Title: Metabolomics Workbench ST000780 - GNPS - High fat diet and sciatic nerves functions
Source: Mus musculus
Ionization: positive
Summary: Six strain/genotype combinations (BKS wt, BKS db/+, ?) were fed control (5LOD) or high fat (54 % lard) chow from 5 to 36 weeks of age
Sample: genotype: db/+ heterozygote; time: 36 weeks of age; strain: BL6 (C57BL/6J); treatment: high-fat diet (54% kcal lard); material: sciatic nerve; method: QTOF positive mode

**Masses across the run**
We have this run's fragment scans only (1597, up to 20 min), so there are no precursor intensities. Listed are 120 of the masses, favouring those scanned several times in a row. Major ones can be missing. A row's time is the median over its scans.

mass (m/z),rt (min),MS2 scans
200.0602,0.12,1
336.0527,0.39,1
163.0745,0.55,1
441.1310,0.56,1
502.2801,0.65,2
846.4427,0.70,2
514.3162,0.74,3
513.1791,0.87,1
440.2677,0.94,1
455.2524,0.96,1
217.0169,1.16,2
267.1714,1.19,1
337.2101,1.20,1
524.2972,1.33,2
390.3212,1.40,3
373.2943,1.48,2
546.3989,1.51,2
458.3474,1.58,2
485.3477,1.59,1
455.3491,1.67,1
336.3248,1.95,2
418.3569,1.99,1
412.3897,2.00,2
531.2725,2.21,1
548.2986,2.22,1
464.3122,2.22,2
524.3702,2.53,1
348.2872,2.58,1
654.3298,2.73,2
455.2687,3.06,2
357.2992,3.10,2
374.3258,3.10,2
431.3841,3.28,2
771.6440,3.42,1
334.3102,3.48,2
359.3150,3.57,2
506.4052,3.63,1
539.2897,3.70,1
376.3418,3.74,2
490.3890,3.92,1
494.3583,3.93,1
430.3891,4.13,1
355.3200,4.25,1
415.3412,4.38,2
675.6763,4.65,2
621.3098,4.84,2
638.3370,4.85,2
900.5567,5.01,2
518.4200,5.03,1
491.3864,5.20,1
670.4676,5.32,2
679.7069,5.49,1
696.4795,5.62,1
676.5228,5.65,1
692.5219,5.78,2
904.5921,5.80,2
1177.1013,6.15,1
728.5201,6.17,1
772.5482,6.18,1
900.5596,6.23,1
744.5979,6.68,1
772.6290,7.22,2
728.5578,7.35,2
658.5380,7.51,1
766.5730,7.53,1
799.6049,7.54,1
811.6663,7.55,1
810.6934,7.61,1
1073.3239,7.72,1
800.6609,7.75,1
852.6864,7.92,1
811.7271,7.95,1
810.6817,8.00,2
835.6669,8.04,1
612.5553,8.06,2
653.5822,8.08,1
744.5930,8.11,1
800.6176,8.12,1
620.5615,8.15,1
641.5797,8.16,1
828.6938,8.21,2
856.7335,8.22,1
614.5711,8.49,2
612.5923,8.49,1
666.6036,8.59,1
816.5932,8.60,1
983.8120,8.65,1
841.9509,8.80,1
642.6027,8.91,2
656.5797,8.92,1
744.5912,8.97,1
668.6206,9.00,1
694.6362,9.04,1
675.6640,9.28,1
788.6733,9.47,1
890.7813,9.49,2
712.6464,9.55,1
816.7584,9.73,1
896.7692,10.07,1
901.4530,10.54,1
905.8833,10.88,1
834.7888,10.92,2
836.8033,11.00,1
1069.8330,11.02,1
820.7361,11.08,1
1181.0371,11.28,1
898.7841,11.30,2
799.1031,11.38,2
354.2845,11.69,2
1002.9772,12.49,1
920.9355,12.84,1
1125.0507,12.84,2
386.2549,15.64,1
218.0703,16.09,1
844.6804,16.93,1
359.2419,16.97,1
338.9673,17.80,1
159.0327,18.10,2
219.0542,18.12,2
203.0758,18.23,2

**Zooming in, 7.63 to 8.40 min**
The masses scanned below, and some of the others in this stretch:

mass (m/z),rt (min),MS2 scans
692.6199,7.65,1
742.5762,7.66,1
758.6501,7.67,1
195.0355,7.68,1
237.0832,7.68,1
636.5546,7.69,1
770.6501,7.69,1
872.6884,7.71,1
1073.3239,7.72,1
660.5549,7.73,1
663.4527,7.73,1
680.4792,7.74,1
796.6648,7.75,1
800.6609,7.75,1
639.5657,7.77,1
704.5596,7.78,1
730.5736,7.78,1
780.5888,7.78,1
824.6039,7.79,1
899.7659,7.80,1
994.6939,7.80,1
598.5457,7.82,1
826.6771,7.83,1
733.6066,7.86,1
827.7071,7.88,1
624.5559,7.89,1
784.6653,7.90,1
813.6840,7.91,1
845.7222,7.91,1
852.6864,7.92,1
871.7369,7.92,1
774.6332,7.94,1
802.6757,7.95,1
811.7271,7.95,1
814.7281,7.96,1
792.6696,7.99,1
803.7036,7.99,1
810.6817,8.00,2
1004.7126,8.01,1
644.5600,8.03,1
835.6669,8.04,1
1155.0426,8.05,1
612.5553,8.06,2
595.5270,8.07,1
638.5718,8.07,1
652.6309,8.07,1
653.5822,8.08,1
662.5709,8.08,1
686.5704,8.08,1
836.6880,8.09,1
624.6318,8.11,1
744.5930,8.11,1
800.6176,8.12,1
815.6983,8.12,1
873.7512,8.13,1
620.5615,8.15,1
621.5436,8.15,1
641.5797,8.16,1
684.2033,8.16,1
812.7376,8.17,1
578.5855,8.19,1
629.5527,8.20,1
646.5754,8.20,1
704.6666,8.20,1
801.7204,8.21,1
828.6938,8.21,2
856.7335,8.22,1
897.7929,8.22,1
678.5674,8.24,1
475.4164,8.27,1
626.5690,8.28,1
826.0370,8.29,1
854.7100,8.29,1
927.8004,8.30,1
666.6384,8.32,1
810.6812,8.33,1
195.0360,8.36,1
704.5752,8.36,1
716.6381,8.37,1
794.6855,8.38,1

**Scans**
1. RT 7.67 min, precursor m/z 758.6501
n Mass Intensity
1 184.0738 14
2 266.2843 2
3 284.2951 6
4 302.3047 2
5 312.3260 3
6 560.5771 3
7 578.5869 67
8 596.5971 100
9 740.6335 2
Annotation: Likely the lipid HexCer 38:0;O2 (C44H87NO8, [M+H]+).
Assigned peaks:
- m/z 284.2951 C18H38NO+
- m/z 578.5869 C38H76NO2+
- m/z 596.5971 C38H78NO3+

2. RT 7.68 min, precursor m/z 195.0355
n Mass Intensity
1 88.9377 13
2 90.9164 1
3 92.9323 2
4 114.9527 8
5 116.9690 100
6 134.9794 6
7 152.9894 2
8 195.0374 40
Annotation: Reads as inorganic or metal-containing ion.

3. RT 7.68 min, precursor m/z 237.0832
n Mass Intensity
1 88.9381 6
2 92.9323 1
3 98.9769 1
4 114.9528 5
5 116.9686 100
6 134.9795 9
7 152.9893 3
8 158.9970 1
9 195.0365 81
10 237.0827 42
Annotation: Reads as inorganic or metal-containing ion.

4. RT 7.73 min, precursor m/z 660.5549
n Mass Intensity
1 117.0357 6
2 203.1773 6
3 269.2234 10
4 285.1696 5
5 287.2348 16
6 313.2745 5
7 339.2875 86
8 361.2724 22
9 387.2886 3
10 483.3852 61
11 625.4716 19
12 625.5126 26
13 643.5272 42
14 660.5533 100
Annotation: The ion is C41H74NO5+. A better scan would help confirm this.

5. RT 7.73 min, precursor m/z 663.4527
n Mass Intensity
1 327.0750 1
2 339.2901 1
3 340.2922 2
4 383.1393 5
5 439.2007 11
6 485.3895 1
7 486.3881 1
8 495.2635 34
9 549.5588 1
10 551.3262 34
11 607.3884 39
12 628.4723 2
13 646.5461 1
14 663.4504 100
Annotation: The ion is C42H64O4P+. A better scan would help confirm this.

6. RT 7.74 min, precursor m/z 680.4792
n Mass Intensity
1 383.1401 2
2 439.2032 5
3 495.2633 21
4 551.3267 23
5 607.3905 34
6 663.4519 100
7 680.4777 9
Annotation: Likely Tris(2,4-di-tert-butylphenyl)phosphate, CC(C)(C)c1ccc(OP(=O)(Oc2ccc(C(C)(C)C)cc2C(C)(C)C)Oc2ccc(C(C)(C)C)cc2C(C)(C)C)c(C(C)(C)C)c1 (C42H63O4P, [M+NH4]+). Likely class: Organic phosphoric acids and derivatives.
Possible structures for C42H63O4P [M+NH4]+ (probability):
- Tris(2,4-di-tert-butylphenyl)phosphate, CC(C)(C)c1ccc(OP(=O)(Oc2ccc(C(C)(C)C)cc2C(C)(C)C)Oc2ccc(C(C)(C)C)cc2C(C)(C)C)c(C(C)(C)C)c1: 0.73
- tris(3,5-ditert-butylphenyl) phosphate, CC(C)(C)c1cc(OP(=O)(Oc2cc(C(C)(C)C)cc(C(C)(C)C)c2)Oc2cc(C(C)(C)C)cc(C(C)(C)C)c2)cc(C(C)(C)C)c1: 0.04
- something else: 0.23
Assigned peaks:
- m/z 439.2032 C26H32O4P+
- m/z 551.3267 C34H48O4P+
- m/z 607.3905 C38H56O4P+
- m/z 663.4519 C42H64O4P+
- m/z 680.4777 precursor

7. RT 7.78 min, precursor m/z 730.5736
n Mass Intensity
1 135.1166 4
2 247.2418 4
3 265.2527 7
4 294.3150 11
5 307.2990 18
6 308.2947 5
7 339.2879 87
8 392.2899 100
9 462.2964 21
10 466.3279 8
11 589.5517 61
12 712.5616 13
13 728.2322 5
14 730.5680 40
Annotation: The ion is C41H81NO7P+.

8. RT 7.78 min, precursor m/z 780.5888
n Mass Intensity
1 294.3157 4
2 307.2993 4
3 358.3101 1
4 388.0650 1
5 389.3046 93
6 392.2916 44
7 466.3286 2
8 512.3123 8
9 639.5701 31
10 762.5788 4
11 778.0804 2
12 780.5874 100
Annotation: Tentatively the lipid PE O-40:5 (C45H82NO7P, [M+H]+).
Assigned peaks:
- m/z 307.2993 C21H39O+
- m/z 389.3046 C25H41O3+
- m/z 392.2916 C20H43NO4P+
- m/z 512.3123 C27H47NO6P+
- m/z 639.5701 C43H75O3+
- m/z 780.5874 precursor

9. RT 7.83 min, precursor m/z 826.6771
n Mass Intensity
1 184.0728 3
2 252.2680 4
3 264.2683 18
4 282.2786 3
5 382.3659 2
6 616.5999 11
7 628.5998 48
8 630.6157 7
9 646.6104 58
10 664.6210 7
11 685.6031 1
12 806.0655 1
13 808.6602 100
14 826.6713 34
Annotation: Tentative composition C48H92NO9+. A better scan would help confirm this.

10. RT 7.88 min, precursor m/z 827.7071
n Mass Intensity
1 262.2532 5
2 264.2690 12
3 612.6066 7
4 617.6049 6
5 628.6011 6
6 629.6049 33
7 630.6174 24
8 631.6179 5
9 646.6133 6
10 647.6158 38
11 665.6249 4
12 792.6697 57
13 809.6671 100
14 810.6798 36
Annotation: Tentative composition C48H95N2O8+. Another ion of the same compound would help confirm this.
Assigned peaks:
- m/z 262.2532 C18H32N+
- m/z 264.2690 C18H34N+
- m/z 617.6049 C45H77+
- m/z 630.6174 C42H80NO2+
- m/z 646.6133 C42H80NO3+
- m/z 647.6158 C46H79O+
- m/z 665.6249 C46H81O2+
- m/z 792.6697 C48H90NO7+
- m/z 810.6798 C48H92NO8+

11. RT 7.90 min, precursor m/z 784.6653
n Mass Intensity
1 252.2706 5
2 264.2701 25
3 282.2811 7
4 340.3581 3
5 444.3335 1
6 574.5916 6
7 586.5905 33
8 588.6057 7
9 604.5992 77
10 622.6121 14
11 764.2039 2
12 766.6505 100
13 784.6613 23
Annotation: The ion is C46H90NO8+. Likely class: Sphingolipids.
Assigned peaks:
- m/z 252.2706 C17H34N+
- m/z 264.2701 C18H34N+
- m/z 282.2811 C18H36NO+
- m/z 574.5916 C39H76NO+
- m/z 586.5905 C40H76NO+
- m/z 588.6057 C40H78NO+
- m/z 604.5992 C44H76+•
- m/z 622.6121 C40H80NO3+
- m/z 784.6613 precursor

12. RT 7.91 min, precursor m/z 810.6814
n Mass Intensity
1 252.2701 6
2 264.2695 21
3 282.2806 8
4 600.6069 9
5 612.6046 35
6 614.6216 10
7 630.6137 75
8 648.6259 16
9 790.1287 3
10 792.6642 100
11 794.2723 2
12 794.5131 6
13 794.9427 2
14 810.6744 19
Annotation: The ion is C48H92NO8+. Likely class: Sphingolipids.
Assigned peaks:
- m/z 252.2701 C17H34N+
- m/z 264.2695 C18H34N+
- m/z 282.2806 C18H36NO+
- m/z 600.6069 C41H78NO+
- m/z 614.6216 C42H80NO+
- m/z 630.6137 C46H78+•
- m/z 648.6259 C46H80O+•
- m/z 810.6744 precursor

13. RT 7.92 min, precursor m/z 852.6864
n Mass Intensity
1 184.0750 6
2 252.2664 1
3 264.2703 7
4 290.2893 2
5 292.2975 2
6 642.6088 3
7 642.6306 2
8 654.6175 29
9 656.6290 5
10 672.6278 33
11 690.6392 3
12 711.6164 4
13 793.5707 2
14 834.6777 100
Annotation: The ion is C50H94NO9+.

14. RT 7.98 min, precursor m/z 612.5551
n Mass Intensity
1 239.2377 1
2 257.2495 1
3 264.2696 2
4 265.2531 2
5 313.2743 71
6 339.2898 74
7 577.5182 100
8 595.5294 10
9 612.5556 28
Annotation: The fragments point to diacylglycerol: DG 16:0_18:1, C37H70O5, [M+NH4]+.
Assigned peaks:
- m/z 313.2743 C19H37O3+
- m/z 339.2898 C21H39O3+
- m/z 577.5182 C37H69O4+
- m/z 595.5294 C37H71O5+
- m/z 612.5556 precursor

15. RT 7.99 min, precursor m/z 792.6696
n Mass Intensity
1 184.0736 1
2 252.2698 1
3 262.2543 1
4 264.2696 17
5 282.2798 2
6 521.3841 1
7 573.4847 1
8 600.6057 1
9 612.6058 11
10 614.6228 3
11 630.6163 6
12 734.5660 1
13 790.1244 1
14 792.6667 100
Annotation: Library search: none. No formula scored well. Neutral losses: C6H10O5 to 630.6163, C6H12O6 to 612.6058.

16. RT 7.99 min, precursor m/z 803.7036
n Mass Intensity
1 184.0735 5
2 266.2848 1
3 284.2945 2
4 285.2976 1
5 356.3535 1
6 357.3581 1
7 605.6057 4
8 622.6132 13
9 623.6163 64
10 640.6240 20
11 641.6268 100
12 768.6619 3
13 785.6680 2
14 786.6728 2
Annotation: Likely the lipid HexCer 40:0;O2 (C46H91NO8, [M+NH4]+).
Assigned peaks:
- m/z 622.6132 C40H80NO3+
- m/z 623.6163 C44H79O+
- m/z 640.6240 C40H82NO4+
- m/z 641.6268 C44H81O2+

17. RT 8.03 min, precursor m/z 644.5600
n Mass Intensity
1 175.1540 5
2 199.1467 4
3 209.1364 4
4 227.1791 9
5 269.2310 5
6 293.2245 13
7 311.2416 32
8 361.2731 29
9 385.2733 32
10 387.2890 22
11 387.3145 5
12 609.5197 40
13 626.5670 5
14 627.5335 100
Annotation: Tentative composition C41H74NO4+. Another ion of the same compound would help confirm this.
Assigned peaks:
- m/z 227.1791 C17H23+
- m/z 361.2731 C23H37O3+
- m/z 387.2890 C25H39O3+
- m/z 627.5335 C41H71O4+

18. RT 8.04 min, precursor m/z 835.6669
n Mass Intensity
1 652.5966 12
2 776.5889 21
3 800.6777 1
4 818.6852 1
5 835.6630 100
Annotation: Tentative composition C47H93N2NaO6P+.

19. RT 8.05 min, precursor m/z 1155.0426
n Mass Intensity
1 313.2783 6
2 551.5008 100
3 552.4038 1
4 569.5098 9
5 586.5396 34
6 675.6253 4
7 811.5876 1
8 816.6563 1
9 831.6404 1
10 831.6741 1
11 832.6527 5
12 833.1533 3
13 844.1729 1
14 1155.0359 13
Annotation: The ion is C70H140NO10+. Another ion of the same compound would help confirm this. Some main peaks are unassigned, so the spectrum may be mixed.

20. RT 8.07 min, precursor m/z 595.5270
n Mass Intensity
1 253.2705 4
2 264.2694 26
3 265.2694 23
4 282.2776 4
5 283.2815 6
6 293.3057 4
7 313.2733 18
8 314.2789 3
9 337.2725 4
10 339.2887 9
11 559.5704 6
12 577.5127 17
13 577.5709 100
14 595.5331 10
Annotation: Comes out with scan 14, and together they fit one molecule, C37H70O5, as [M+NH4]+ there and [M+H]+ here. The ion is then C37H71O5+.

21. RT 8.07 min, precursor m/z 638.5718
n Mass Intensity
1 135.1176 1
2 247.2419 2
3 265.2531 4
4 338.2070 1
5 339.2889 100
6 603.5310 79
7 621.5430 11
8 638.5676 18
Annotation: Lipid: DG 18:1_18:1 (C39H72O5, [M+NH4]+). Double-bond positions are not determined.
Assigned peaks:
- m/z 339.2889 C21H39O3+
- m/z 621.5430 C39H73O5+
- m/z 638.5676 precursor

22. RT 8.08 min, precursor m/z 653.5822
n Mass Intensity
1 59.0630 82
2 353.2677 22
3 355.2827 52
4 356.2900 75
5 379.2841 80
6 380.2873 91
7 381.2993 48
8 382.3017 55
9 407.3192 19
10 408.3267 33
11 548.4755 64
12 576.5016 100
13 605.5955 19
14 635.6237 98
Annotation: The ion is C39H77N2O5+. Another ion of the same compound would help confirm this.

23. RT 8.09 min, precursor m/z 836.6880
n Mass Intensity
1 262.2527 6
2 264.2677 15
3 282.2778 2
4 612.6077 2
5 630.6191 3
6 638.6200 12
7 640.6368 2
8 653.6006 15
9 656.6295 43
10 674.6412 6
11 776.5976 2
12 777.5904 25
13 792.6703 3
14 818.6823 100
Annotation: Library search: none. No formula scored well. Neutral losses: H2O to 818.6823, C6H12O6 to 656.6295.

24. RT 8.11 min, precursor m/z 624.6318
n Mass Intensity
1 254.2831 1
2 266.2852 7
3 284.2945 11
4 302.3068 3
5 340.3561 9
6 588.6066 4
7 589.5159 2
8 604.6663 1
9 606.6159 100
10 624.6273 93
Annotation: Likely the lipid Cer 40:0;O2 (C40H81NO3, [M+H]+). A better scan would help confirm this.
Assigned peaks:
- m/z 266.2852 C18H36N+
- m/z 284.2945 C18H38NO+
- m/z 340.3561 C22H46NO+
- m/z 588.6066 C40H78NO+
- m/z 606.6159 C40H80NO2+
- m/z 624.6273 precursor

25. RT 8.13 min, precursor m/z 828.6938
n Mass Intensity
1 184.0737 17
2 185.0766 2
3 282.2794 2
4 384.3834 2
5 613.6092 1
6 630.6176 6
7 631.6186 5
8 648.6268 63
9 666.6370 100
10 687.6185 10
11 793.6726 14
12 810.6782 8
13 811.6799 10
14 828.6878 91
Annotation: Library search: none. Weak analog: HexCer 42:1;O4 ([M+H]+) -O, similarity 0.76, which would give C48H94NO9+. No formula scored well.

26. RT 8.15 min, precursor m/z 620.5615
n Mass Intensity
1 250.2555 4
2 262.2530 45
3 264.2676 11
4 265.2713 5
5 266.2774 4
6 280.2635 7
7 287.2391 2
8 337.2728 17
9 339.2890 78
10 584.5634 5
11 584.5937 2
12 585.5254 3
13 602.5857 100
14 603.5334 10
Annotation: The ion is C39H74NO4+.
Assigned peaks:
- m/z 262.2530 C18H32N+
- m/z 264.2676 C18H34N+
- m/z 280.2635 C18H34NO+
- m/z 337.2728 C21H37O3+
- m/z 339.2890 C21H39O3+
- m/z 603.5334 C39H71O4+

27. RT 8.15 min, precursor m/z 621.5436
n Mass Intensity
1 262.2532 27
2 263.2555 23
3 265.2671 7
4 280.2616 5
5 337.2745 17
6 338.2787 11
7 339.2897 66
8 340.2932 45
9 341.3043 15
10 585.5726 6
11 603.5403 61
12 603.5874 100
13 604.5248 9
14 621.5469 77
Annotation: Appears at about the same time as scan 21, and the two masses fit one molecule, C39H72O5, as [M+NH4]+ there and [M+H]+ here. So this ion is probably C39H73O5+.

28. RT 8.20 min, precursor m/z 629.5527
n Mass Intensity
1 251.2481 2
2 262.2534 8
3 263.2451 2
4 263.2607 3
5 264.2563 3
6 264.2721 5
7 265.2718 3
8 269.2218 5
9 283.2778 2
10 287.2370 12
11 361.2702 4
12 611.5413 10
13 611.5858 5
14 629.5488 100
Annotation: The ion is C41H73O4+. A better scan would help confirm this.

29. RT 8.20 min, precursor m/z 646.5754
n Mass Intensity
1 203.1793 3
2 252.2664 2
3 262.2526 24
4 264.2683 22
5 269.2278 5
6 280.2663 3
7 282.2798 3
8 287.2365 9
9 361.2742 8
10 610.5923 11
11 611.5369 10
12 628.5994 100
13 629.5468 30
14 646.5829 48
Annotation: The ion is C41H76NO4+.

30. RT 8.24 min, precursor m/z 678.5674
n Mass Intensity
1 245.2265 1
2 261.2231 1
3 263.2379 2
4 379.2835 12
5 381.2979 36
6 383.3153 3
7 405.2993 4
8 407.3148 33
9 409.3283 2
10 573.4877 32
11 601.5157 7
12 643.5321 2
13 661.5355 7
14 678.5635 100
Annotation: The ion is C41H76NO6+.
Assigned peaks:
- m/z 263.2379 C18H31O+
- m/z 379.2835 C23H39O4+
- m/z 383.3153 C23H43O4+
- m/z 405.2993 C25H41O4+
- m/z 407.3148 C25H43O4+
- m/z 573.4877 C37H65O4+
- m/z 643.5321 C41H71O5+
- m/z 678.5635 precursor

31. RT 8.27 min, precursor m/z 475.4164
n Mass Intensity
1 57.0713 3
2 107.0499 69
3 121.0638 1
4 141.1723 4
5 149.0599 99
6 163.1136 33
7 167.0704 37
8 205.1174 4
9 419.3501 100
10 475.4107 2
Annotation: The ion is C31H55O3+.
Assigned peaks:
- m/z 107.0499 C7H7O+
- m/z 149.0599 C9H9O2+
- m/z 167.0704 C9H11O3+
- m/z 475.4107 precursor

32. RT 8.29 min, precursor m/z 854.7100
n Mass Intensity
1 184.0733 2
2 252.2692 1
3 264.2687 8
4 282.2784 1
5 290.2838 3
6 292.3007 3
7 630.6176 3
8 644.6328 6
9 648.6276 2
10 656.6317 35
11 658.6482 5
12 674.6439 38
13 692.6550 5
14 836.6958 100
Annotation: Tentatively the lipid HexCer 44:2;O3 (C50H95NO9, [M+H]+).
Assigned peaks:
- m/z 264.2687 C18H34N+
- m/z 644.6328 C43H82NO2+
- m/z 658.6482 C44H84NO2+
- m/z 674.6439 C44H84NO3+
- m/z 692.6550 C44H86NO4+
- m/z 836.6958 C50H94NO8+

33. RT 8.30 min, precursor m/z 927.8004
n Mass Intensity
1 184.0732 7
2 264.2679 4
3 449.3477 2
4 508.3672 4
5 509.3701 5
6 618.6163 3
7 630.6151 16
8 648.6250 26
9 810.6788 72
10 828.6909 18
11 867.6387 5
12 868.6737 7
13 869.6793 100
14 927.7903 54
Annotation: Tentative composition C54H107N2O9+.

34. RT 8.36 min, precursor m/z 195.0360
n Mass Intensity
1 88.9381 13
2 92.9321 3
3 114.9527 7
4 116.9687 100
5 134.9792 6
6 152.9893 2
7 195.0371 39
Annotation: Reads as inorganic or metal-containing ion.

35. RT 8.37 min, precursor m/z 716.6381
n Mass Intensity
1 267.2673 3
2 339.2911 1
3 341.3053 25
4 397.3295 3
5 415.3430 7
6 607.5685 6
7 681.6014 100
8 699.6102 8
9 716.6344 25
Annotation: C42H86NO7+; most likely C42H82O7 as [M+NH4]+. No structure assigned.
Possible structures for C42H82O7 [M+NH4]+ (probability):
- CCCCCCCCCCCCCCCCCC(=O)OCC(O)COCC(O)COC(=O)CCCCCCCCCCCCCCCCC: 0.12
- CCCCCCCCCCCCCCCCCC(=O)OCC(COCC(O)CO)OC(=O)CCCCCCCCCCCCCCCCC: 0.07
- CCCCCCCCCCCCCCCCCC(=O)OC(CO)COCC(CO)OC(=O)CCCCCCCCCCCCCCCCC: 0.06
- CCCCCCCCCCCCCCCCCC(=O)OCC(O)COCC(CO)OC(=O)CCCCCCCCCCCCCCCCC: 0.04
- CCCCCCCCCCCCCCCCCC(=O)OCC(COC(=O)CCCCCCCCCCCCCCCCC)OCC(O)CO (in silico): 0.03
- something else: 0.68
Assigned peaks:
- m/z 341.3053 C21H41O3+
- m/z 415.3430 C24H47O5+
- m/z 607.5685 C39H75O4+
- m/z 681.6014 C42H81O6+
- m/z 716.6344 precursor

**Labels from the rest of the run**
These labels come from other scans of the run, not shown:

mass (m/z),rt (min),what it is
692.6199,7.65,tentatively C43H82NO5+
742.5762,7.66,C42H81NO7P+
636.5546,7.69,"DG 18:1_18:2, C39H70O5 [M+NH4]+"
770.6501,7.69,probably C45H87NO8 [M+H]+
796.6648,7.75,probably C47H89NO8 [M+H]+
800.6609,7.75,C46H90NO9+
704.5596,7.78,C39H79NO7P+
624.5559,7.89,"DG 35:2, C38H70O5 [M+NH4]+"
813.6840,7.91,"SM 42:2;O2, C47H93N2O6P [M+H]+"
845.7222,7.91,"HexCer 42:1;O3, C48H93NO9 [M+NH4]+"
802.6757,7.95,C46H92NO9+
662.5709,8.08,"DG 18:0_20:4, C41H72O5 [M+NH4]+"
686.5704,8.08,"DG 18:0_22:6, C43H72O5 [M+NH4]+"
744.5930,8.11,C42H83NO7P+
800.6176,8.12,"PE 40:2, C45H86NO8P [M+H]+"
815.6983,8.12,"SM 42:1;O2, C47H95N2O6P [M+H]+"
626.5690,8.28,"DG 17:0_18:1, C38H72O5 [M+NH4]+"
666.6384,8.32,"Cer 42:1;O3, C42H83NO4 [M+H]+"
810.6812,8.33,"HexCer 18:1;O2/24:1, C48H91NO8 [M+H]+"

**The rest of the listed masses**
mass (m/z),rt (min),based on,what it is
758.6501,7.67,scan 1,"likely HexCer 38:0;O2, C44H87NO8 [M+H]+"
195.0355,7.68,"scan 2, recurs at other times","probably an inorganic or metal-containing ion (perhaps background, or a peak's tail)"
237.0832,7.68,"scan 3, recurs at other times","probably an inorganic or metal-containing ion (perhaps background, or a peak's tail)"
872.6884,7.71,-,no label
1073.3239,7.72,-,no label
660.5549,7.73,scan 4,probably C41H74NO5+
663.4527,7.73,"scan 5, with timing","probably [M+H]+ of the molecule that gives 680.4792 (likely Tris(2,4-di-tert-butylphenyl)phosphate), usually a lab contaminant"
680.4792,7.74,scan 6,"likely Tris(2,4-di-tert-butylphenyl)phosphate, C42H63O4P [M+NH4]+, usually a lab contaminant"
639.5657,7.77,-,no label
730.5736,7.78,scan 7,probably C41H81NO7P+
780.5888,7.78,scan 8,"tentatively PE O-40:5, C45H82NO7P [M+H]+"
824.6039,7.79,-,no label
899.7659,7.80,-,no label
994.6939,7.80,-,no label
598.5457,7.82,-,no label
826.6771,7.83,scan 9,tentatively C48H92NO9+
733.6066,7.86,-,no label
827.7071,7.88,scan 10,tentatively C48H95N2O8+
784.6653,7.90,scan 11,C46H90NO8+
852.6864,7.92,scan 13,probably C50H94NO9+
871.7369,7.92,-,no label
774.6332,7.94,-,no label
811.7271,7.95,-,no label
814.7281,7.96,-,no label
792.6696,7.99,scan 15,no label
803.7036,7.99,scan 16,"likely HexCer 40:0;O2, C46H91NO8 [M+NH4]+"
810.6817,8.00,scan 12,C48H92NO8+
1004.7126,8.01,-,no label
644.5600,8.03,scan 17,tentatively C41H74NO4+
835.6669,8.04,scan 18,tentatively C47H93N2NaO6P+
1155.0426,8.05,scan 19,probably C70H140NO10+ (the spectrum may be mixed)
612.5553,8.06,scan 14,"DG 16:0_18:1, C37H70O5 [M+NH4]+"
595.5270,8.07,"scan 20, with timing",probably [M+H]+ of the molecule that gives 612.5553 (DG 16:0_18:1)
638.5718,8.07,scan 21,"DG 18:1_18:1, C39H72O5 [M+NH4]+"
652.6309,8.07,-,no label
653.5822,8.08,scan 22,probably C39H77N2O5+
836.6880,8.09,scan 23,no label
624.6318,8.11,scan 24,"likely Cer 40:0;O2, C40H81NO3 [M+H]+"
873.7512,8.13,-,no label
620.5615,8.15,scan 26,C39H74NO4+
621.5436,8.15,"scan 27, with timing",probably [M+H]+ of the molecule that gives 638.5718 (DG 18:1_18:1)
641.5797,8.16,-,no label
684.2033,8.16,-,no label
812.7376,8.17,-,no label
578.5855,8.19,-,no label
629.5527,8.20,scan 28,probably C41H73O4+
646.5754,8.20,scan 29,probably C41H76NO4+
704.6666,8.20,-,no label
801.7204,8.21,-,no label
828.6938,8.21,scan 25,no label
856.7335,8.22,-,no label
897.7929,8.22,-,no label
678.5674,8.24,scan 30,C41H76NO6+
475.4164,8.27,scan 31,C31H55O3+
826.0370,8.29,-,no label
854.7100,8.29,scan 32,"tentatively HexCer 44:2;O3, C50H95NO9 [M+H]+"
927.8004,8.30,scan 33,tentatively C54H107N2O9+
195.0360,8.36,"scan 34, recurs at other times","probably an inorganic or metal-containing ion (perhaps background, or a peak's tail)"
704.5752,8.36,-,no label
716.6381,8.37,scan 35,probably C42H82O7 [M+NH4]+
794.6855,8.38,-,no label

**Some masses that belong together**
- At 7.74 min, 2 masses probably come from one molecule, likely Tris(2,4-di-tert-butylphenyl)phosphate (C42H63O4P), usually a lab contaminant: 680.4792 [M+NH4]+ and 663.4527 [M+H]+.
- At 8.06 min, 2 masses probably come from one molecule, DG 16:0_18:1 (C37H70O5): 612.5553 [M+NH4]+ and 595.5270 [M+H]+.
- At 8.07 min, 2 masses probably come from one molecule, DG 18:1_18:1 (C39H72O5): 638.5718 [M+NH4]+ and 621.5436 [M+H]+.